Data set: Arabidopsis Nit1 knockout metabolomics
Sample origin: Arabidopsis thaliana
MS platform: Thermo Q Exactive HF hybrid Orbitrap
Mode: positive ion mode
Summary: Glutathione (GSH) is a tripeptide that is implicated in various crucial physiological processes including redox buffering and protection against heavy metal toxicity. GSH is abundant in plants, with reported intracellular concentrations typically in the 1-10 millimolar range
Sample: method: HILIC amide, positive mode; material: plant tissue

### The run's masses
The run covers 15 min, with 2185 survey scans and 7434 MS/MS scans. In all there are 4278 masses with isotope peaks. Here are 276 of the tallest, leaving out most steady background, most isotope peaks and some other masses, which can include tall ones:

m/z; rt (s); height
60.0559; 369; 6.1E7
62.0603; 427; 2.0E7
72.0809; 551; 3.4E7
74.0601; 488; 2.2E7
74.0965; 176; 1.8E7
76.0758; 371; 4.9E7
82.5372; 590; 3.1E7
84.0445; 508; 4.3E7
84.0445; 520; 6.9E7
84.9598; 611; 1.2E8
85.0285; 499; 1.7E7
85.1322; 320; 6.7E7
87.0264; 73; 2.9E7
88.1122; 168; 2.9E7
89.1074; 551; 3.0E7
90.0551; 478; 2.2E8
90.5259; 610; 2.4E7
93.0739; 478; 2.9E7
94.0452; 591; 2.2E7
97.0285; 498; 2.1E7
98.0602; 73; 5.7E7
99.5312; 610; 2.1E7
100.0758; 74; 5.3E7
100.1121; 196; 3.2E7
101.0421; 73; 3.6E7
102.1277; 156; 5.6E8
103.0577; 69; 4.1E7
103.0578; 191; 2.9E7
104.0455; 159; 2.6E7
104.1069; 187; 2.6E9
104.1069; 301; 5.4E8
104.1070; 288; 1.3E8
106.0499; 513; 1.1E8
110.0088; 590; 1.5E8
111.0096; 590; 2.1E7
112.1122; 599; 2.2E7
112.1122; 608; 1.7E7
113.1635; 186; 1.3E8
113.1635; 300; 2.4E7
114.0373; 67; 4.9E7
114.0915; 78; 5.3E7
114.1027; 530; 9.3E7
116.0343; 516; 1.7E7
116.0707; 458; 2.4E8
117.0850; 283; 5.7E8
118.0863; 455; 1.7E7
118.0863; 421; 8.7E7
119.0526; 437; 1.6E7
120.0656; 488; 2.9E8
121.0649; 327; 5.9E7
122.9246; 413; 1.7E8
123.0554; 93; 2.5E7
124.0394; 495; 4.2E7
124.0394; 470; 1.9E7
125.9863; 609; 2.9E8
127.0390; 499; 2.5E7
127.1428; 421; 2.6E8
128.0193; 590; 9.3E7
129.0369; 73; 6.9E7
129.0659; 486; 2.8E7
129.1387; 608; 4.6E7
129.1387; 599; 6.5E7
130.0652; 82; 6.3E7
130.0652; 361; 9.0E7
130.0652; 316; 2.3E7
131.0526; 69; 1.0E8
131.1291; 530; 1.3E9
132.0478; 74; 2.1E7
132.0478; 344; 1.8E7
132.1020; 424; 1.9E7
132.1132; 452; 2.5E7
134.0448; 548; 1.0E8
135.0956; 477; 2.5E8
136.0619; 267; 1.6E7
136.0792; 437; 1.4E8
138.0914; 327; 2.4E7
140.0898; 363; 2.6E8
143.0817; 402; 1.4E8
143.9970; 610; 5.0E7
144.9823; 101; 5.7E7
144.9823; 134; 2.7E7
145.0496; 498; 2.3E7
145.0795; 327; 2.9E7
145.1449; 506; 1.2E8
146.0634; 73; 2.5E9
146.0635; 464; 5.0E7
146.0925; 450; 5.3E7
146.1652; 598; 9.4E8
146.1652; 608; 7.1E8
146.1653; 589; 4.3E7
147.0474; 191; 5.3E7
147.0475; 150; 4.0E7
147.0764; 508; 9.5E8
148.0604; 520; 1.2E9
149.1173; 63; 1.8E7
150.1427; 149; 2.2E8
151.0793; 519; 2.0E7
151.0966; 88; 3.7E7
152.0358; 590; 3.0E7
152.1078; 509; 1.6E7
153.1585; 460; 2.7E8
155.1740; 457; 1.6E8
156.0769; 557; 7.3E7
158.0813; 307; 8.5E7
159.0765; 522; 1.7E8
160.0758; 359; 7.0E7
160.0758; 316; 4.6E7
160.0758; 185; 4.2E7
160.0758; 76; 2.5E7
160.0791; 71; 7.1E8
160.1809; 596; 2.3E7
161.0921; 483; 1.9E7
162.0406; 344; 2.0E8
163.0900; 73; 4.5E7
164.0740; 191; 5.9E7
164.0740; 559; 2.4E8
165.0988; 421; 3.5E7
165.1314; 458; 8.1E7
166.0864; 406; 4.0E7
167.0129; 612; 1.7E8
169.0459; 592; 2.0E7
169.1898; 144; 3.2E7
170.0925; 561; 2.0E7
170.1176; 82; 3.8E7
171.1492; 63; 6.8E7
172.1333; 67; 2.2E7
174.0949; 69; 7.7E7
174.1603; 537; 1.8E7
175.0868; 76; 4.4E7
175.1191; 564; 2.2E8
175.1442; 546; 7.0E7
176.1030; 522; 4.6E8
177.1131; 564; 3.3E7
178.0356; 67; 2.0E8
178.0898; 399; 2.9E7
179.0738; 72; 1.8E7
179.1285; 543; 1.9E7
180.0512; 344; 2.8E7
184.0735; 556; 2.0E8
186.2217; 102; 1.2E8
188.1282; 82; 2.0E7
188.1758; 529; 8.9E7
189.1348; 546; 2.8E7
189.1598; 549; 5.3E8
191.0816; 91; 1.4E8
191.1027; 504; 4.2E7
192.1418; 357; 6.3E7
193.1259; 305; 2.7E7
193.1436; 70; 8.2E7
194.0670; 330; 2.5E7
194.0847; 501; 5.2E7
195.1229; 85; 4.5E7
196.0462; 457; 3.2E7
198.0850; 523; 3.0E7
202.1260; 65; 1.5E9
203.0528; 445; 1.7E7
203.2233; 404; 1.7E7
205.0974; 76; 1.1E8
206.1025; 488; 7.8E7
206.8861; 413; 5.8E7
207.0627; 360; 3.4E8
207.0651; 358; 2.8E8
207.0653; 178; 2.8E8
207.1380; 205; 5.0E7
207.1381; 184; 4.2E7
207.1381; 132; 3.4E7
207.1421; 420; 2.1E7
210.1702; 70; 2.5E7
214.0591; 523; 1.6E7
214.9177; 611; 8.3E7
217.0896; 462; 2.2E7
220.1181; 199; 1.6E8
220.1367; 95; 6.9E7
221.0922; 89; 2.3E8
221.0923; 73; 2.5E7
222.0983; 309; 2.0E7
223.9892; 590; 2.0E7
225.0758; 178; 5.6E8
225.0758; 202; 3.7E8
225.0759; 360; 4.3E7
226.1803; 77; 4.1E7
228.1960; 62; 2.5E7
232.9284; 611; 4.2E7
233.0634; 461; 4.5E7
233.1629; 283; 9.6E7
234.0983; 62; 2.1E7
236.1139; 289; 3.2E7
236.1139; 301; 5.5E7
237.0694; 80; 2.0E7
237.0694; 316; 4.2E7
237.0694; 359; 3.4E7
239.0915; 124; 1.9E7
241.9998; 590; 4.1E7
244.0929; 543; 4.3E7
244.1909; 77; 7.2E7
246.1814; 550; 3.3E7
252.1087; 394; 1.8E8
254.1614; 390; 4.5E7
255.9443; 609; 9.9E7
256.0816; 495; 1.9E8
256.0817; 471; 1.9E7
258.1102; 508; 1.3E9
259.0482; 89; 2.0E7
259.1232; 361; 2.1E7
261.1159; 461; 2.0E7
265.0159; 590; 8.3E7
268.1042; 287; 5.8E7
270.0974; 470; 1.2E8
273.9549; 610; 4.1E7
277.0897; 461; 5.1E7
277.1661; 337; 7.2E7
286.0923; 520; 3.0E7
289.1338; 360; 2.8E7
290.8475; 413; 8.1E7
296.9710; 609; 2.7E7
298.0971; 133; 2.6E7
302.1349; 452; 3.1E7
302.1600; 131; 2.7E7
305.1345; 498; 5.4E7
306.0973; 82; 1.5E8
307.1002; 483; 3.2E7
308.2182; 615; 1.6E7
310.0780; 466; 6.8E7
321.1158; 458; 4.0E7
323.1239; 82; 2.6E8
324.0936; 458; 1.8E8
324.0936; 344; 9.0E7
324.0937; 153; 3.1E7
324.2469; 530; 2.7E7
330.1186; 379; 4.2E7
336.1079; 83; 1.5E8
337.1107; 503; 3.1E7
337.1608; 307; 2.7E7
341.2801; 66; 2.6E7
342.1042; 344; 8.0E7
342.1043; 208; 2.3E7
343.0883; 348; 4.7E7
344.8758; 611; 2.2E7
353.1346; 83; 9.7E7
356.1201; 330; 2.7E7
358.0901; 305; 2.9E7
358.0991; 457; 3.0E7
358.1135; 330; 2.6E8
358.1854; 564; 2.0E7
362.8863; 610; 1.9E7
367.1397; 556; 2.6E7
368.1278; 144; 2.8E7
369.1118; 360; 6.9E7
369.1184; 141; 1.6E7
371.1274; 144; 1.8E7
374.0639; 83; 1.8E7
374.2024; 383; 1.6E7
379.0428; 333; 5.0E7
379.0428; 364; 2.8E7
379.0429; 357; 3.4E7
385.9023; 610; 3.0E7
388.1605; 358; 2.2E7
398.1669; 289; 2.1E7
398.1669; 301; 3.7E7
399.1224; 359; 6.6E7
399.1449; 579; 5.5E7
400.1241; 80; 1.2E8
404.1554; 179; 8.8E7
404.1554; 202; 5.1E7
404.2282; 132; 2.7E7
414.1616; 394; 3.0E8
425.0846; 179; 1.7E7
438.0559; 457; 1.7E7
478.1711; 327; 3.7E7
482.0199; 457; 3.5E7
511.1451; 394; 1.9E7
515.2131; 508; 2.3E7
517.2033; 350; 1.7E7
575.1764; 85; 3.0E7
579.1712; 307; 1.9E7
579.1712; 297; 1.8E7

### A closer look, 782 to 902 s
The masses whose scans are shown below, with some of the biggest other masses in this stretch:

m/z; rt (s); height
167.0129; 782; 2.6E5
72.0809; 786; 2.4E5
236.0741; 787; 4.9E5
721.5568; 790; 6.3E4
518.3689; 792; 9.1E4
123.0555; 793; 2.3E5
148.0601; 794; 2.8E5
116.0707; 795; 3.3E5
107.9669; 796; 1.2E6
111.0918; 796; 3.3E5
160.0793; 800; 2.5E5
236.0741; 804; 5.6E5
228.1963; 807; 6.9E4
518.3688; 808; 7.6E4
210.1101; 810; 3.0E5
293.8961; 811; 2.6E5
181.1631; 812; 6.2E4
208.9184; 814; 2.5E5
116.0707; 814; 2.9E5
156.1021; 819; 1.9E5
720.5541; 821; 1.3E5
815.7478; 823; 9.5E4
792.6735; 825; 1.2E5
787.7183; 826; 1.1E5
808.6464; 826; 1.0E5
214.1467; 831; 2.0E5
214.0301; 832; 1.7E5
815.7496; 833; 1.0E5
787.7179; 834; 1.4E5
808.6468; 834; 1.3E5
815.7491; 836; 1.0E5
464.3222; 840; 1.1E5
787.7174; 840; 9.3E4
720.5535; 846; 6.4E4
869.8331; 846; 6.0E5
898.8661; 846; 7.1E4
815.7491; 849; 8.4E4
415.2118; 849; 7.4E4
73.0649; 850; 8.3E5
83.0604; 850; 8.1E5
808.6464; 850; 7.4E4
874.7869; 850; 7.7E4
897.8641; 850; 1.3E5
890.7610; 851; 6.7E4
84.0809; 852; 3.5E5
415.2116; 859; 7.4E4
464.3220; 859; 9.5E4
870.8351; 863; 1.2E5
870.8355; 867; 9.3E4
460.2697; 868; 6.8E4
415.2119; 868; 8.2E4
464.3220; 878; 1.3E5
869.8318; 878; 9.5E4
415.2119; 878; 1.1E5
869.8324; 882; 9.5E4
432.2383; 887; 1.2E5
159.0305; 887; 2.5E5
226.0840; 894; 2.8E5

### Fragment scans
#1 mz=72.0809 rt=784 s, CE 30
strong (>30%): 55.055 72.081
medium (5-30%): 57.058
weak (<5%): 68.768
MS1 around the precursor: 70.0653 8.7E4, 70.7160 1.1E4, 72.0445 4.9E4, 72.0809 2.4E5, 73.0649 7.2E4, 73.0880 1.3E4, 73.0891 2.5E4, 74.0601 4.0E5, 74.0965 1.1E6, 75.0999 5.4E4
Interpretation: The ion is C4H10N+. Possibly formed in the source.
Fragment ions: 72.081 = C4H10N+ (precursor); 55.055 = C4H7+ loss of NH3

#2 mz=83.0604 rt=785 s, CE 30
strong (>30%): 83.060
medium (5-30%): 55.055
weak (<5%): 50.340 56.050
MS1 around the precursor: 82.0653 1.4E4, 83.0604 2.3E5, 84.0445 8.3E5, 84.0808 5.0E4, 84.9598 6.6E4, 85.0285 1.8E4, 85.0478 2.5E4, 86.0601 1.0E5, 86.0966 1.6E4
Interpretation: Likely formula C4H6N2 ([M+H]+, ion C4H7N2+).

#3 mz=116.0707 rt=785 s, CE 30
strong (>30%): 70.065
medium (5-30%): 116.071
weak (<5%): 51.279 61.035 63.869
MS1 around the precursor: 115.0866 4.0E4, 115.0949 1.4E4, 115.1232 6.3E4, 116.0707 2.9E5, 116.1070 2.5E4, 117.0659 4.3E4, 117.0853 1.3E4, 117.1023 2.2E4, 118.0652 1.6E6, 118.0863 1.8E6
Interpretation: The ion is C5H10NO2+. Likely class: Carboxylic acids and derivatives. A better scan would help confirm this.
Fragment ions: 116.071 = C5H10NO2+ (precursor); 70.065 = C4H8N+ loss of CH2O2
Ranked candidates for C5H9NO2 [M+H]+: Proline, O=C(O)C1CCCN1, p=0.32; not listed, p=0.68

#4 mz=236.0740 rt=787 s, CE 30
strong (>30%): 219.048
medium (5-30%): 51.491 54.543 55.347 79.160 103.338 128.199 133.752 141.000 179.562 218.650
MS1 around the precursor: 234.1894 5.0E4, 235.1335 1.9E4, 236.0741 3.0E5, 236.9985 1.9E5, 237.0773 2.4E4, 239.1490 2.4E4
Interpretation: Best structure, with high confidence: Diphenylsulfone, O=S(=O)(c1ccccc1)c1ccccc1 (C12H10O2S, [M+NH4]+). Likely class: Benzene and substituted derivatives.
Fragment ions: 219.048 = C12H11O2S+ loss of NH3; 141.000 = C6H5O2S+ loss of C6H9N
Ranked candidates for C12H10O2S [M+NH4]+: Diphenylsulfone, O=S(=O)(c1ccccc1)c1ccccc1, p=0.95; not listed, p=0.05

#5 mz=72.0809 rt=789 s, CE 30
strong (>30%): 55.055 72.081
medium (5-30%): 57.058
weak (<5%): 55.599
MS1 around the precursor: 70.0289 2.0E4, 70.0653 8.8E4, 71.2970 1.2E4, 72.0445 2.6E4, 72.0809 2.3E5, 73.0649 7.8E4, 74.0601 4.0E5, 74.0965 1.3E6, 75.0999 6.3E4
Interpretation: The ion is C4H10N+. Possibly formed in the source.
Fragment ions: 72.081 = C4H10N+ (precursor); 55.055 = C4H7+ loss of NH3

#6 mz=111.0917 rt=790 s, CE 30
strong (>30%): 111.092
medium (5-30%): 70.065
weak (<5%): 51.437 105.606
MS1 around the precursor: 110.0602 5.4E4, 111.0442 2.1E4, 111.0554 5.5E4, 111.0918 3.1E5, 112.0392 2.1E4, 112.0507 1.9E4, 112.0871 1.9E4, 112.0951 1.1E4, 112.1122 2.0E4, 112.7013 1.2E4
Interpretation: The ion is C6H11N2+. A better scan would help confirm this.
Fragment ions: 111.092 = C6H11N2+ (precursor); 70.065 = C4H8N+ loss of C2H3N

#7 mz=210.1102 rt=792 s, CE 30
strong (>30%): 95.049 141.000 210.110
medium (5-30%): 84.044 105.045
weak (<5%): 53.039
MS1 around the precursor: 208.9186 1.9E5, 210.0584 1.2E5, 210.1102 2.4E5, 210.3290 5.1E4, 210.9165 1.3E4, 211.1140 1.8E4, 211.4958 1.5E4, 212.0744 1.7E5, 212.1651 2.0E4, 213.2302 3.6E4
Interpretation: The ion is C9H17NNaO3+. Another ion of the same compound would help confirm this.

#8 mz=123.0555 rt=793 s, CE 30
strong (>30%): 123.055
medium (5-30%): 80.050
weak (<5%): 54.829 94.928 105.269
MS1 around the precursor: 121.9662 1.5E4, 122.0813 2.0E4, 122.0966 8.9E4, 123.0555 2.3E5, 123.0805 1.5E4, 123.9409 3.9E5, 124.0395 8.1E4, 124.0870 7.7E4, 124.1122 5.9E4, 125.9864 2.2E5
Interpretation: [M+H]+ of C6H6N2O; best candidate, uncertain: Nicotinamide, NC(=O)c1cccnc1. A better scan would help confirm this.
Fragment ions: 123.055 = C6H7N2O+ (precursor); 80.050 = C5H6N+ loss of HNCO
Ranked candidates for C6H6N2O [M+H]+: Nicotinamide, NC(=O)c1cccnc1, p=0.56; Isonicotinamide, NC(=O)c1ccncc1, p=0.13; not listed, p=0.31

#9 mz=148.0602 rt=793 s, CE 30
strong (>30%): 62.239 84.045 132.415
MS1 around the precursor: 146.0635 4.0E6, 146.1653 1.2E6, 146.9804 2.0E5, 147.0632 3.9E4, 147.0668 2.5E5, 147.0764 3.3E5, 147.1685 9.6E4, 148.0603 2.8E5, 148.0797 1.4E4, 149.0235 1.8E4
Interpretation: Likely glutamic acid, NC(CCC(=O)O)C(=O)O (C5H9NO4, [M+H]+). A better scan would help confirm this.
Fragment ions: 84.045 = C4H6NO+ loss of CH2O2 + H2O
Ranked candidates for C5H9NO4 [M+H]+: glutamic acid, NC(CCC(=O)O)C(=O)O, p=0.80; not listed, p=0.20

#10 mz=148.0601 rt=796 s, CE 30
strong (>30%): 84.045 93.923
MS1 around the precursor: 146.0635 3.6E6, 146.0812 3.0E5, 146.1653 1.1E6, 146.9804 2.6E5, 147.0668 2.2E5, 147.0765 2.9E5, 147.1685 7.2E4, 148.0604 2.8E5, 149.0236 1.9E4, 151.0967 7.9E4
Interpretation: [M+H]+ of C5H9NO4; best candidate, uncertain: glutamic acid, NC(CCC(=O)O)C(=O)O. Likely class: Carboxylic acids and derivatives. A better scan would help confirm this.
Fragment ions: 84.045 = C4H6NO+ loss of CH2O2 + H2O
Ranked candidates for C5H9NO4 [M+H]+: glutamic acid, NC(CCC(=O)O)C(=O)O, p=0.55; threo-beta-Methylaspartic acid, CC(C(=O)O)C(N)C(=O)O, p=0.06; not listed, p=0.39

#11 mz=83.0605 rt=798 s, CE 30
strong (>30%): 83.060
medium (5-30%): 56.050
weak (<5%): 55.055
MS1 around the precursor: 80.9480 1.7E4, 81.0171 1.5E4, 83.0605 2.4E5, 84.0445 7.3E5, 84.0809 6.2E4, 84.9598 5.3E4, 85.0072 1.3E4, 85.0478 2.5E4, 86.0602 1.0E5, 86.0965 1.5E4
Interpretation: Likely formula C4H6N2 ([M+H]+, ion C4H7N2+).
Fragment ions: 83.060 = C4H7N2+ (precursor); 56.050 = C3H6N+ loss of HCN
Ranked candidates for C4H6N2 [M+H]+: Fomepizole, Cc1cn[nH]c1, p=0.21; 4-methylimidazole, Cc1cnc[nH]1, p=0.05; N-methylpyrazole, Cn1cccn1, p=0.04; 5-methyl-1H-pyrazole, Cc1ccn[nH]1, p=0.03; 1-Methylimidazole, Cn1ccnc1, p=0.03; not listed, p=0.64

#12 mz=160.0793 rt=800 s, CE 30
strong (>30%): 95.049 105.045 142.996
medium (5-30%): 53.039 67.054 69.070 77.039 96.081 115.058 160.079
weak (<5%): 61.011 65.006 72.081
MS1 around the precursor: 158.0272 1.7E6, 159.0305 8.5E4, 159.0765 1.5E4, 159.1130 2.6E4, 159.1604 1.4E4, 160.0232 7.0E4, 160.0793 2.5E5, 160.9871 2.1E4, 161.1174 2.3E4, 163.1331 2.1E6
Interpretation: [M+H]+ of C7H13NOS; best candidate, uncertain: 6-methylsulfinylhexanenitrile, C[S+]([O-])CCCCCC#N.
Fragment ions: 160.079 = C7H14NOS+ (precursor); 115.058 = C6H11S+ loss of CH3NO; 96.081 = C6H10N+ loss of CH4OS; 95.049 = C6H7O+; 77.039 = C6H5+; 69.070 = C5H9+ loss of C2H5NOS; 67.054 = C5H7+ loss of C2H7NOS; 53.039 = C4H5+
Ranked candidates for C7H13NOS [M+H]+: 6-methylsulfinylhexanenitrile, C[S+]([O-])CCCCCC#N, p=0.51; 6-(methylthio)hexanenitrile oxide, CSCCCCCC#[N+][O-], p=0.07; not listed, p=0.42

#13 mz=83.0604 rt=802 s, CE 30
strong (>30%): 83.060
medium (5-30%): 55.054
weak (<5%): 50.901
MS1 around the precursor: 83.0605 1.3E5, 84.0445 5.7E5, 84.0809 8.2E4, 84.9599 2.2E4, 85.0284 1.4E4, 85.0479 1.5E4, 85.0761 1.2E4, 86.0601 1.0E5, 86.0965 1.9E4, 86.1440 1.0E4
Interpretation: The ion is C4H7N2+. A better scan would help confirm this.

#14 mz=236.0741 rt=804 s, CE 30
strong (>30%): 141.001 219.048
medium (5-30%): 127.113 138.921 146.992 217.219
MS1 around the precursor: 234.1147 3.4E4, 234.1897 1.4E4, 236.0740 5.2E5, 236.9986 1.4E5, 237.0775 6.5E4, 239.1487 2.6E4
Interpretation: Likely Diphenylsulfone, O=S(=O)(c1ccccc1)c1ccccc1 (C12H10O2S, [M+NH4]+).
Fragment ions: 219.048 = C12H11O2S+ loss of NH3; 141.001 = C6H5O2S+ loss of C6H9N
Ranked candidates for C12H10O2S [M+NH4]+: Diphenylsulfone, O=S(=O)(c1ccccc1)c1ccccc1, p=0.77; not listed, p=0.23

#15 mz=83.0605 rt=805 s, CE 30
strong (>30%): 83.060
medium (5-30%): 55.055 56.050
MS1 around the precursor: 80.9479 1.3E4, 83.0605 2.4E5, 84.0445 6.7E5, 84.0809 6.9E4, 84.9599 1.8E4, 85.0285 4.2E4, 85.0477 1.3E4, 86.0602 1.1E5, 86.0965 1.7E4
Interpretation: Likely formula C4H6N2 ([M+H]+, ion C4H7N2+).

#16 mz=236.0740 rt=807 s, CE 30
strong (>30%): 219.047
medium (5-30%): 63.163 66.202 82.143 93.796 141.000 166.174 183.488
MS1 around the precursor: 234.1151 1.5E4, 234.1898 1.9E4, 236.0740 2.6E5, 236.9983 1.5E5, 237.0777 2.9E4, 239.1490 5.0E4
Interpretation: Tentative composition C12H14NO2S+.
Fragment ions: 219.047 = C12H11O2S+ loss of NH3; 141.000 = C6H5O2S+ loss of C6H9N

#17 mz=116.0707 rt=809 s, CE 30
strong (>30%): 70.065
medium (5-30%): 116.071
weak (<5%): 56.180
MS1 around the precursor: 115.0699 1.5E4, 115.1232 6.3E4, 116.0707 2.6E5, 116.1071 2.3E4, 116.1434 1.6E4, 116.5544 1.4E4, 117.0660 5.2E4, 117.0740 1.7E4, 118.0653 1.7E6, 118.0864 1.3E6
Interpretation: Likely formula C5H9NO2 ([M+H]+, ion C5H10NO2+). Likely class: Carboxylic acids and derivatives. A better scan would help confirm this.
Fragment ions: 116.071 = C5H10NO2+ (precursor); 70.065 = C4H8N+ loss of CH2O2
Ranked candidates for C5H9NO2 [M+H]+: Proline, O=C(O)C1CCCN1, p=0.32; not listed, p=0.68

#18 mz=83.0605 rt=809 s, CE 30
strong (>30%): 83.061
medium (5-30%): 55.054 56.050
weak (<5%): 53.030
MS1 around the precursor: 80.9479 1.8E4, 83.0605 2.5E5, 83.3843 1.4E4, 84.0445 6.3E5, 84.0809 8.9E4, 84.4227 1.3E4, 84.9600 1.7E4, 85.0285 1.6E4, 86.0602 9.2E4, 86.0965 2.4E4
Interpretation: Likely formula C4H6N2 ([M+H]+, ion C4H7N2+).

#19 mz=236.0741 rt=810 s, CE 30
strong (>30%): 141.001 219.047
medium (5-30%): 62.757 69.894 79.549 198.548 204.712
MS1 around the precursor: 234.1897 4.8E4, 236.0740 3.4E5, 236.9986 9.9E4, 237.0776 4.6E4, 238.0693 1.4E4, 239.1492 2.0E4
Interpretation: The ion is C12H14NO2S+.
Fragment ions: 219.047 = C12H11O2S+ loss of NH3; 141.001 = C6H5O2S+ loss of C6H9N

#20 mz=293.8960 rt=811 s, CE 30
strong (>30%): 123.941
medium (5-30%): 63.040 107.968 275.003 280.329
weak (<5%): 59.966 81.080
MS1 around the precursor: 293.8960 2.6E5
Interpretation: Likely inorganic or metal-containing ion.

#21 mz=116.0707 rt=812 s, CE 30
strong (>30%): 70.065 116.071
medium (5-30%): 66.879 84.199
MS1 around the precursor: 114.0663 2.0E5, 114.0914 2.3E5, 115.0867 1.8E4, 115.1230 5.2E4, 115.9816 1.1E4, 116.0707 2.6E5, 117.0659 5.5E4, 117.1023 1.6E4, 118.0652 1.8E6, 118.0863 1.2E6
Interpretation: Likely Proline, O=C(O)C1CCCN1 (C5H9NO2, [M+H]+). Likely class: Carboxylic acids and derivatives. A better scan would help confirm this.
Fragment ions: 116.071 = C5H10NO2+ (precursor); 70.065 = C4H8N+ pyrrolinium (proline/pyrrolidine immonium)
Ranked candidates for C5H9NO2 [M+H]+: Proline, O=C(O)C1CCCN1, p=0.84; not listed, p=0.16

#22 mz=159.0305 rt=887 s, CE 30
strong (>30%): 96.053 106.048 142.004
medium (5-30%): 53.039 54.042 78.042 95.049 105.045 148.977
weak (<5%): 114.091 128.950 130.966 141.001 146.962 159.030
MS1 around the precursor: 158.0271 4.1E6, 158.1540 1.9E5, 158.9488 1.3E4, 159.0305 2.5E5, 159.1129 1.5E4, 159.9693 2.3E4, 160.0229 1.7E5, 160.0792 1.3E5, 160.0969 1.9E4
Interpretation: Precursor loses NH3 to 142.004. Fragments with one fitting formula: 95.049 C6H7O+, 53.039 C4H5+.

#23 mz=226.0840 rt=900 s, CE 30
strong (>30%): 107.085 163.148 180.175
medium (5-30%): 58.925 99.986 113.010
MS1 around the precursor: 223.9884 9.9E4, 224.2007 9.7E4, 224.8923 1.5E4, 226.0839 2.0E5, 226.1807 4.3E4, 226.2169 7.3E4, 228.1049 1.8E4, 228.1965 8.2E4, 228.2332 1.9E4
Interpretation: The ion is C9H17KNO3+. Another ion of the same compound would help confirm this.

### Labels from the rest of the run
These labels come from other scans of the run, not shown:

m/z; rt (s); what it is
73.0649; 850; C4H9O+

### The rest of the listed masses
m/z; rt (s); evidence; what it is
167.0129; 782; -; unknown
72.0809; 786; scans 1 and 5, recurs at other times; C4H10N+ (perhaps background, or a peak's tail)
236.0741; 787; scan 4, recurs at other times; Diphenylsulfone, C12H10O2S [M+NH4]+, usually a lab contaminant (perhaps background, or a peak's tail)
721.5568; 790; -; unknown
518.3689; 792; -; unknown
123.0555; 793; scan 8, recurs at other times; tentatively Nicotinamide, C6H6N2O [M+H]+ (perhaps background, or a peak's tail)
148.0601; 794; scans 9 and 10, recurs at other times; likely glutamic acid, C5H9NO4 [M+H]+ (perhaps background, or a peak's tail)
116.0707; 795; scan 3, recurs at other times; probably C5H10NO2+ (perhaps background, or a peak's tail)
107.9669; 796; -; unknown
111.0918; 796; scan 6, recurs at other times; probably C6H11N2+ (perhaps background, or a peak's tail)
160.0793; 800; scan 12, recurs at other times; tentatively 6-methylsulfinylhexanenitrile, C7H13NOS [M+H]+ (perhaps background, or a peak's tail)
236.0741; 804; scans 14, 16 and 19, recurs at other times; likely Diphenylsulfone, C12H10O2S [M+NH4]+, usually a lab contaminant (perhaps background, or a peak's tail)
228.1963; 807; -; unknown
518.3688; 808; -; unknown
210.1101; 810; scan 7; probably C9H17NNaO3+
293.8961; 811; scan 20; probably an inorganic or metal-containing ion
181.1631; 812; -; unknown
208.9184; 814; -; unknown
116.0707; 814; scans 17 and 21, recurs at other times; likely Proline, C5H9NO2 [M+H]+ (perhaps background, or a peak's tail)
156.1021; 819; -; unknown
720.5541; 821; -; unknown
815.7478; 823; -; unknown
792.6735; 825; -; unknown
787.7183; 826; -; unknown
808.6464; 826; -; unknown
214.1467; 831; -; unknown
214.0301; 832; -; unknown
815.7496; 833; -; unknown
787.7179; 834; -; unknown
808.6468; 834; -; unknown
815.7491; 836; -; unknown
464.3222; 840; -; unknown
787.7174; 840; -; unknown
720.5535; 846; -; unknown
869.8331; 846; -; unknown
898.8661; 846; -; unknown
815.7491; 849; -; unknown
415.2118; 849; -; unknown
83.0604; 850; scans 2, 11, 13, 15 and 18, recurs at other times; probably C4H6N2 [M+H]+ (perhaps background, or a peak's tail)
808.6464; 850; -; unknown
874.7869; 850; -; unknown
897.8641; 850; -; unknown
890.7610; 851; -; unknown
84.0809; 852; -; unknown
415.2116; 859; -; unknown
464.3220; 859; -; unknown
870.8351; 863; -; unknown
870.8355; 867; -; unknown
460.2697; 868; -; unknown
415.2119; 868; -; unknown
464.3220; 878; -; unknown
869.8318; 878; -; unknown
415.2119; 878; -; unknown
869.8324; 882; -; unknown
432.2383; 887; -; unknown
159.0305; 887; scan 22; unknown
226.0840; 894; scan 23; probably C9H17KNO3+